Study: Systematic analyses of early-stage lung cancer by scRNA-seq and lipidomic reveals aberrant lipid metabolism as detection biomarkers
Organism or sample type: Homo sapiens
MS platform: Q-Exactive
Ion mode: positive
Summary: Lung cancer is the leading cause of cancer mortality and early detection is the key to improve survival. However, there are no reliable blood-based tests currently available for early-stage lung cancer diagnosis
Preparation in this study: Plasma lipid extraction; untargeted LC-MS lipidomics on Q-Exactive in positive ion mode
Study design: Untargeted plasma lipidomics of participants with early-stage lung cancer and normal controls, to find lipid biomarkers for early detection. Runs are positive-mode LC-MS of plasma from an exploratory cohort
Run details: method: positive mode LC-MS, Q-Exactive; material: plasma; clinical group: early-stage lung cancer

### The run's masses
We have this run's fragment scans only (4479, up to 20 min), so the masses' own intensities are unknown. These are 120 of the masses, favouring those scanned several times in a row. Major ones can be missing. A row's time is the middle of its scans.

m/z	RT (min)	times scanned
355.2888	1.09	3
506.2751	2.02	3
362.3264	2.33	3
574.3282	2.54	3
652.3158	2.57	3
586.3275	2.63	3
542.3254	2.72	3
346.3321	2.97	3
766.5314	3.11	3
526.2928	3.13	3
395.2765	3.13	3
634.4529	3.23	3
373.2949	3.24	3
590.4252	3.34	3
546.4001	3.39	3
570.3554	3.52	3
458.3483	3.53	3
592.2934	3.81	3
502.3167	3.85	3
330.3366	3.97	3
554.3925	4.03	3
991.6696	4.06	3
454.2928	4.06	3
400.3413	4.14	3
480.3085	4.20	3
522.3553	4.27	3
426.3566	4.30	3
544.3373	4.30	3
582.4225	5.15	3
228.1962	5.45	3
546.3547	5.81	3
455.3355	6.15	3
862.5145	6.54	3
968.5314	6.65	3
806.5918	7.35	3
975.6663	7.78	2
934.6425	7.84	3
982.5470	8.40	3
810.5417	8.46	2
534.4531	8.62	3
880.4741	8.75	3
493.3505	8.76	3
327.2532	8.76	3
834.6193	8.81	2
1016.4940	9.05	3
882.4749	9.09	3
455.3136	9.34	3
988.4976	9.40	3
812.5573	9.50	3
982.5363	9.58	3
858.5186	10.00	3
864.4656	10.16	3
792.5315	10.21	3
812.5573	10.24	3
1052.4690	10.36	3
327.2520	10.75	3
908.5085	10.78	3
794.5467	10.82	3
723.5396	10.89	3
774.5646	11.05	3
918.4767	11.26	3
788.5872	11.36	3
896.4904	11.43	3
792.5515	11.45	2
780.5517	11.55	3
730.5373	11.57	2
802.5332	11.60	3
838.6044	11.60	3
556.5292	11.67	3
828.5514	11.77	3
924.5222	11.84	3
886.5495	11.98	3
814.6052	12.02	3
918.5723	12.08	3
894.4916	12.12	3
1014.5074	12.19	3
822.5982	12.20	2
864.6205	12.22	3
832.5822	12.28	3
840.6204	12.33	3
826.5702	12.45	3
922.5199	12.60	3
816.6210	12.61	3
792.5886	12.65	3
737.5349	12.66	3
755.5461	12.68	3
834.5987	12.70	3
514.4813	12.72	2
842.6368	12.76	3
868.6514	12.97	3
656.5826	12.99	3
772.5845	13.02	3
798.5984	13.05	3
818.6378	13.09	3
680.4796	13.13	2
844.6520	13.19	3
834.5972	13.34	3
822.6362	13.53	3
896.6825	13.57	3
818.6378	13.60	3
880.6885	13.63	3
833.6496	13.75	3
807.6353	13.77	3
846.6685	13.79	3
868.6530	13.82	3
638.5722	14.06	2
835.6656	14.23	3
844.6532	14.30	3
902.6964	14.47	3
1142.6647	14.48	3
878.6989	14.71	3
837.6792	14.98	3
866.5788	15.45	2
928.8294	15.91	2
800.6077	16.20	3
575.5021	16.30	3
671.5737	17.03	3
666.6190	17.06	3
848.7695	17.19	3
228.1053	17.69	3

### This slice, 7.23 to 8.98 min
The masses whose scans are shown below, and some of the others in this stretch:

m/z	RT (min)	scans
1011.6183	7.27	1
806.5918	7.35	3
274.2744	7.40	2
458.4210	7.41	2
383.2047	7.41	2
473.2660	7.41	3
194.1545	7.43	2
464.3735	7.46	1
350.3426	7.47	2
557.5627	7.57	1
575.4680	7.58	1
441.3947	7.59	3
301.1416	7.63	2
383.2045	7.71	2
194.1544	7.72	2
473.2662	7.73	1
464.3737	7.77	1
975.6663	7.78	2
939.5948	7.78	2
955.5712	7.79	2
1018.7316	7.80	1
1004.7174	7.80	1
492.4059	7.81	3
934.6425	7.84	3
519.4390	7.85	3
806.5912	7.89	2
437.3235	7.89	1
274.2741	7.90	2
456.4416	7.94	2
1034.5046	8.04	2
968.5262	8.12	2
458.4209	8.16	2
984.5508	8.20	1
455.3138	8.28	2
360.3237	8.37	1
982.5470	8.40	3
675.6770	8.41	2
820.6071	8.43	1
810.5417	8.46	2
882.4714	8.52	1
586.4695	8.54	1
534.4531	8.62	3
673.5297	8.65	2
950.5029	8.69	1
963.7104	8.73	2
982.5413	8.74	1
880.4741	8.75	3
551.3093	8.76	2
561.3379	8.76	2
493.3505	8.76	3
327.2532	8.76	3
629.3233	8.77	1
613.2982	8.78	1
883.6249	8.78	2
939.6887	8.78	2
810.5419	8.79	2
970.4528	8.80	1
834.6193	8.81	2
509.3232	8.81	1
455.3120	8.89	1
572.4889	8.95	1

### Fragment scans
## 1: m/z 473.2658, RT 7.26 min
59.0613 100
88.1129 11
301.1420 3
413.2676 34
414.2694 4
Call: By mass alone: 88.1129 C5H14N+, 59.0613 C2H7N2+.

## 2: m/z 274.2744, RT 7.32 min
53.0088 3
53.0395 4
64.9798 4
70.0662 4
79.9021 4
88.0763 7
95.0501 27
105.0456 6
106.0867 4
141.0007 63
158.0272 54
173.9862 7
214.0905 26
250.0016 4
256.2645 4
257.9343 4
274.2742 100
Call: Composition C16H36NO2+; not identified further. Some main peaks are unassigned, so the spectrum may be mixed.

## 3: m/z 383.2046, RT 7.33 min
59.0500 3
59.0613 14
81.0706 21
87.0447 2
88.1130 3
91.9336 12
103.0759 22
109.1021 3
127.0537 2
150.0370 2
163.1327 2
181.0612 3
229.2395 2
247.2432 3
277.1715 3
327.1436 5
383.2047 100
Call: [M+Na]+ of C18H32O7; best candidate, uncertain: Tributyl citrate, CCCCOC(=O)CC(O)(CC(=O)OCCCC)C(=O)OCCCC. This scan alone may not settle the call.
Peak assignments: 59.0500 = C3H7O+; 81.0706 = C6H9+; 87.0447 = C4H7O2+; 103.0759 = C5H11O2+; 109.1021 = C8H13+; 127.0537 = C10H7+; 163.1327 = C8H19O3+; 327.1436 = C14H24NaO7+ (C4H8 lost); 383.2047 = C18H32NaO7+ (precursor)
Ranked candidates for C18H32O7 [M+Na]+: Tributyl citrate, CCCCOC(=O)CC(O)(CC(=O)OCCCC)C(=O)OCCCC 69%; something else 31%

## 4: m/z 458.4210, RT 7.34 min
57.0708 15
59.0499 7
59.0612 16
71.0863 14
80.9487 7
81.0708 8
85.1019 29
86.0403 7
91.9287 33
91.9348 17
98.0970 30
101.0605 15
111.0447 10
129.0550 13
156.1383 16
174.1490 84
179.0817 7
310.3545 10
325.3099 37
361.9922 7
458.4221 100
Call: Ion formula probably C27H56NO4+.
Peak assignments: 57.0708 = C4H9+; 59.0499 = C3H7O+; 71.0863 = C5H11+; 81.0708 = C6H9+; 85.1019 = C6H13+; 98.0970 = C6H12N+; 101.0605 = C5H9O2+; 111.0447 = C6H7O2+; 129.0550 = C6H9O3+; 156.1383 = C9H18NO+; 174.1490 = C9H20NO2+; 325.3099 = C21H41O2+; 458.4221 = C27H56NO4+ (precursor)
Ranked candidates for C27H52O4 [M+NH4]+: 5-docosoxy-5-oxopentanoic acid, CCCCCCCCCCCCCCCCCCCCCCOC(=O)CCCC(=O)O 10%; something else 90%

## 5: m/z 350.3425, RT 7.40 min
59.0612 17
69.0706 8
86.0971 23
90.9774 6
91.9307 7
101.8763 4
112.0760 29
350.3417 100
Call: Likely formula C23H43NO ([M+H]+, ion C23H44NO+). Class: Piperidines.
Peak assignments: 69.0706 = C5H9+; 86.0971 = C5H12N+; 112.0760 = C6H10NO+; 350.3417 = C23H44NO+ (precursor)

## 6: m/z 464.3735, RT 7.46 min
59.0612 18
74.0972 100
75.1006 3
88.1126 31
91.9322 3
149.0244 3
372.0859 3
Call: Ion formula probably C28H50NO4+. This scan alone may not settle the call.
Peak assignments: 74.0972 = C4H12N+; 88.1126 = C5H14N+

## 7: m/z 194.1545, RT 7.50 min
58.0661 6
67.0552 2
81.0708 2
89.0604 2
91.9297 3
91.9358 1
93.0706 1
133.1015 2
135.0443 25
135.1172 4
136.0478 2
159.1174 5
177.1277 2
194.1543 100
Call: Likely formula C12H19NO ([M+H]+, ion C12H20NO+).

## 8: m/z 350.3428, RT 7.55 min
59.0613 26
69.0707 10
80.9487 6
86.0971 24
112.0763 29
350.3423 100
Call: Likely formula C23H43NO ([M+H]+, ion C23H44NO+). Class: Piperidines.
Peak assignments: 69.0707 = C5H9+; 86.0971 = C5H12N+; 112.0763 = C6H10NO+; 350.3423 = C23H44NO+ (precursor)

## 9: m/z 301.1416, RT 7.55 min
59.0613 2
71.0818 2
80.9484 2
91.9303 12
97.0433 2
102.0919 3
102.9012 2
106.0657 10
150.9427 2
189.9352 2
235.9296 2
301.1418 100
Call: By mass alone: 106.0657 C7H8N+, 59.0613 C2H7N2+.

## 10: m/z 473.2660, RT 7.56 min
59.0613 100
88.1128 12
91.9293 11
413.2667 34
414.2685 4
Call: By mass alone: 88.1128 C5H14N+, 59.0613 C2H7N2+. Formula candidates: C26H37N2O6+, score 0.11.

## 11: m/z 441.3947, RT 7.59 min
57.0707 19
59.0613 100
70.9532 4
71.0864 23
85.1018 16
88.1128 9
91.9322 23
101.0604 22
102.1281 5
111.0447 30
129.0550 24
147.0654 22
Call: Likely formula C27H52O4 ([M+H]+, ion C27H53O4+). Class: Fatty Acyls.
Peak assignments: 57.0707 = C4H9+; 71.0864 = C5H11+; 85.1018 = C6H13+; 101.0604 = C5H9O2+; 111.0447 = C6H7O2+; 129.0550 = C6H9O3+; 147.0654 = C6H11O4+
Ranked candidates for C27H52O4 [M+H]+: CCCCCCCCCCCCCOC(=O)CCCCC(=O)OCCCCCCCC (in silico) 14%; something else 86%

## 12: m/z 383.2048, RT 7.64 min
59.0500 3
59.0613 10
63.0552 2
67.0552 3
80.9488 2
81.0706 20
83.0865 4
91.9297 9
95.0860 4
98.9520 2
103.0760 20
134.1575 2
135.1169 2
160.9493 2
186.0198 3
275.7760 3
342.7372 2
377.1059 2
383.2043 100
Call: Likely Tributyl citrate, CCCCOC(=O)CC(O)(CC(=O)OCCCC)C(=O)OCCCC (C18H32O7, [M+Na]+). This scan alone may not settle the call.
Peak assignments: 59.0500 = C3H7O+; 67.0552 = C5H7+; 81.0706 = C6H9+; 83.0865 = C6H11+; 95.0860 = C7H11+; 103.0760 = C5H11O2+ (piece *C(=O)OCCCC); 135.1169 = C10H15+; 383.2043 = C18H32NaO7+ (precursor)
Ranked candidates for C18H32O7 [M+Na]+: Tributyl citrate, CCCCOC(=O)CC(O)(CC(=O)OCCCC)C(=O)OCCCC 72%; something else 28%

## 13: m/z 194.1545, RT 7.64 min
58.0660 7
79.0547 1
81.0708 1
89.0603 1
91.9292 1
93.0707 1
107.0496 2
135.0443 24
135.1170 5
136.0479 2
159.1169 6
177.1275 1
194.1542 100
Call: Likely formula C12H19NO ([M+H]+, ion C12H20NO+).

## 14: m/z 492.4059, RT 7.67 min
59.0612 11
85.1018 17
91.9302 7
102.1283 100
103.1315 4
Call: Ion formula probably C30H54NO4+.
Peak assignments: 85.1018 = C6H13+; 102.1283 = C6H16N+

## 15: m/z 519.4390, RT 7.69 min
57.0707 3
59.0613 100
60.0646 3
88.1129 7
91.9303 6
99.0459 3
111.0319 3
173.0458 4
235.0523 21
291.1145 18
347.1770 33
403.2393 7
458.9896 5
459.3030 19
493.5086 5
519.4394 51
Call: Composition C31H60NaO4+; not identified further. Another ion of the same compound would help confirm this. Some main peaks are unassigned, so the spectrum may be mixed.

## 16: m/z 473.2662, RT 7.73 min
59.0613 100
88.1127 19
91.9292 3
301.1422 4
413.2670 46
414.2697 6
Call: By mass alone: 88.1127 C5H14N+, 59.0613 C2H7N2+.

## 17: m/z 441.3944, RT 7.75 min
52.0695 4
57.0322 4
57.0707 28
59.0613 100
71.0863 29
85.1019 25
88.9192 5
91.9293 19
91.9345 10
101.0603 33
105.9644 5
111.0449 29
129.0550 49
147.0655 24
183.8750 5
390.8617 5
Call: Likely formula C27H52O4 ([M+H]+, ion C27H53O4+). Class: Fatty Acyls.
Peak assignments: 57.0707 = C4H9+; 71.0863 = C5H11+; 85.1019 = C6H13+; 101.0603 = C5H9O2+; 111.0449 = C6H7O2+; 129.0550 = C6H9O3+; 147.0655 = C6H11O4+
Ranked candidates for C27H52O4 [M+H]+: CCCCCCCCCCCCCOC(=O)CCCCC(=O)OCCCCCCCC (in silico) 14%; something else 86%

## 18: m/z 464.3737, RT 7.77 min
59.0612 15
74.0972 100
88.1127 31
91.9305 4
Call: Ion formula probably C28H50NO4+. This scan alone may not settle the call.
Peak assignments: 74.0972 = C4H12N+; 88.1127 = C5H14N+

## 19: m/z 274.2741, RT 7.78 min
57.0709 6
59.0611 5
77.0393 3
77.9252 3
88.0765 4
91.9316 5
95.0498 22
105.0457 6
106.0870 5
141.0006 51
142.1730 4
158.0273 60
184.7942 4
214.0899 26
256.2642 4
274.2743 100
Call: Composition C16H36NO2+; not identified further. Some main peaks are unassigned, so the spectrum may be mixed.

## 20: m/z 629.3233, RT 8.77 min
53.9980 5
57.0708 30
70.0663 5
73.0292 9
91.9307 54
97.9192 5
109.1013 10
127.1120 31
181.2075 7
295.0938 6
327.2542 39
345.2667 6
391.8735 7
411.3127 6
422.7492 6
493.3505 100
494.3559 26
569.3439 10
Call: By mass alone: 109.1013 C8H13+, 73.0292 C3H5O2+, 70.0663 C4H8N+, 57.0708 C4H9+.

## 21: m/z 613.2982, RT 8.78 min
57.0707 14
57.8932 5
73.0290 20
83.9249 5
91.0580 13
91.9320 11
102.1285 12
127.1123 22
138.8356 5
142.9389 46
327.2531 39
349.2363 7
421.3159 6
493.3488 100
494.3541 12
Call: By mass alone: 102.1285 C6H16N+, 73.0290 C3H5O2+, 57.0707 C4H9+.

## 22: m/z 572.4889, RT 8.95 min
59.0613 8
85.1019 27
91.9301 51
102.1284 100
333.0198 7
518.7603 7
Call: By mass alone: 102.1284 C6H16N+, 85.1019 C6H13+, 59.0613 C2H7N2+.

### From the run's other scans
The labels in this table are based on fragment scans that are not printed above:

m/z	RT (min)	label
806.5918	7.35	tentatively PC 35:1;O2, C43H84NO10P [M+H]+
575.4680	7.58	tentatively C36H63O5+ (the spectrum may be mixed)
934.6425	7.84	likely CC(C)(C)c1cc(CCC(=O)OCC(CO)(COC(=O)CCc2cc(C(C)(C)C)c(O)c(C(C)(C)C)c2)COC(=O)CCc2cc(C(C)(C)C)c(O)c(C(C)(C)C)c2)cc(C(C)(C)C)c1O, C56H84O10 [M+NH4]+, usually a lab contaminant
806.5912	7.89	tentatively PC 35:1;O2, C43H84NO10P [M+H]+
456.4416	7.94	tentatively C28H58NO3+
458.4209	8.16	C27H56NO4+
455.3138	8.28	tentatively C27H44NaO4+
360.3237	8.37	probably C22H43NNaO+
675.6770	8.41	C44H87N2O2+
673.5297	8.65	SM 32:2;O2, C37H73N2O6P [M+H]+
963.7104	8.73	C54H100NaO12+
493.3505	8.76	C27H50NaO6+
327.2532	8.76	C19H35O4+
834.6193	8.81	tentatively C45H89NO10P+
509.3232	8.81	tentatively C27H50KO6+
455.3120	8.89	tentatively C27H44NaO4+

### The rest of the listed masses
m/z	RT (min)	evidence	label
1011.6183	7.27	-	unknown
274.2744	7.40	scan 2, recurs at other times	probably C16H36NO2+ (the spectrum may be mixed) (perhaps background, or a peak's tail)
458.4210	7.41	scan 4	tentatively C27H56NO4+
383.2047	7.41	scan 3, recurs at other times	tentatively Tributyl citrate, C18H32O7 [M+Na]+, usually a lab contaminant (perhaps background, or a peak's tail)
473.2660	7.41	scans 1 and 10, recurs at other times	unknown (perhaps background, or a peak's tail)
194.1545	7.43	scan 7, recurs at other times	probably C12H19NO [M+H]+ (perhaps background, or a peak's tail)
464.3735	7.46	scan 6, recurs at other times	tentatively C28H50NO4+ (perhaps background, or a peak's tail)
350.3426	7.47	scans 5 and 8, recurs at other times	probably C23H43NO [M+H]+ (perhaps background, or a peak's tail)
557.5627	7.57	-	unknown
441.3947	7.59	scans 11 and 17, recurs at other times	probably C27H52O4 [M+H]+ (perhaps background, or a peak's tail)
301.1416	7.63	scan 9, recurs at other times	unknown (perhaps background, or a peak's tail)
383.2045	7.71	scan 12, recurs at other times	likely Tributyl citrate, C18H32O7 [M+Na]+, usually a lab contaminant (perhaps background, or a peak's tail)
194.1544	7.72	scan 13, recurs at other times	probably C12H19NO [M+H]+ (perhaps background, or a peak's tail)
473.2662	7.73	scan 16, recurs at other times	unknown (perhaps background, or a peak's tail)
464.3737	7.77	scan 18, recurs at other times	tentatively C28H50NO4+ (perhaps background, or a peak's tail)
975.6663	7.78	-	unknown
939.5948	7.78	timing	probably [M+Na]+ of the molecule that gives 934.6425 (C56H84O10), usually a lab contaminant
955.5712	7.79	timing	probably [M+K]+ of the molecule that gives 934.6425 (C56H84O10), usually a lab contaminant
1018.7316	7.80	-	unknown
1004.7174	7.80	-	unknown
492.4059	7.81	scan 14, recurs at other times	tentatively C30H54NO4+ (perhaps background, or a peak's tail)
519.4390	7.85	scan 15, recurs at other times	probably C31H60NaO4+ (the spectrum may be mixed) (perhaps background, or a peak's tail)
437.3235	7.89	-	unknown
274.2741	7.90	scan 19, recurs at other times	probably C16H36NO2+ (the spectrum may be mixed) (perhaps background, or a peak's tail)
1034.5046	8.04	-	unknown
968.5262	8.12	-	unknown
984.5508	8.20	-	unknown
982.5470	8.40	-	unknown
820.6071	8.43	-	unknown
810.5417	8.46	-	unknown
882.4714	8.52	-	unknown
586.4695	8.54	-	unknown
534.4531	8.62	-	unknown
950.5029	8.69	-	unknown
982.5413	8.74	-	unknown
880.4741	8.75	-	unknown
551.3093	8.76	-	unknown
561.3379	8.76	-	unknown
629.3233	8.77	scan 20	unknown
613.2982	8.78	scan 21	unknown
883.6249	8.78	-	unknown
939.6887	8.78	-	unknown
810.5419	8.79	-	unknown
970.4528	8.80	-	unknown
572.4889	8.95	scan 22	unknown

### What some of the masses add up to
- At 7.84 min, 3 masses probably come from one molecule, likely CC(C)(C)c1cc(CCC(=O)OCC(CO)(COC(=O)CCc2cc(C(C)(C)C)c(O)c(C(C)(C)C)c2)COC(=O)CCc2cc(C(C)(C)C)c(O)c(C(C)(C)C)c2)cc(C(C)(C)C)c1O (C56H84O10), usually a lab contaminant: 934.6425 [M+NH4]+, 939.5948 [M+Na]+ and 955.5712 [M+K]+.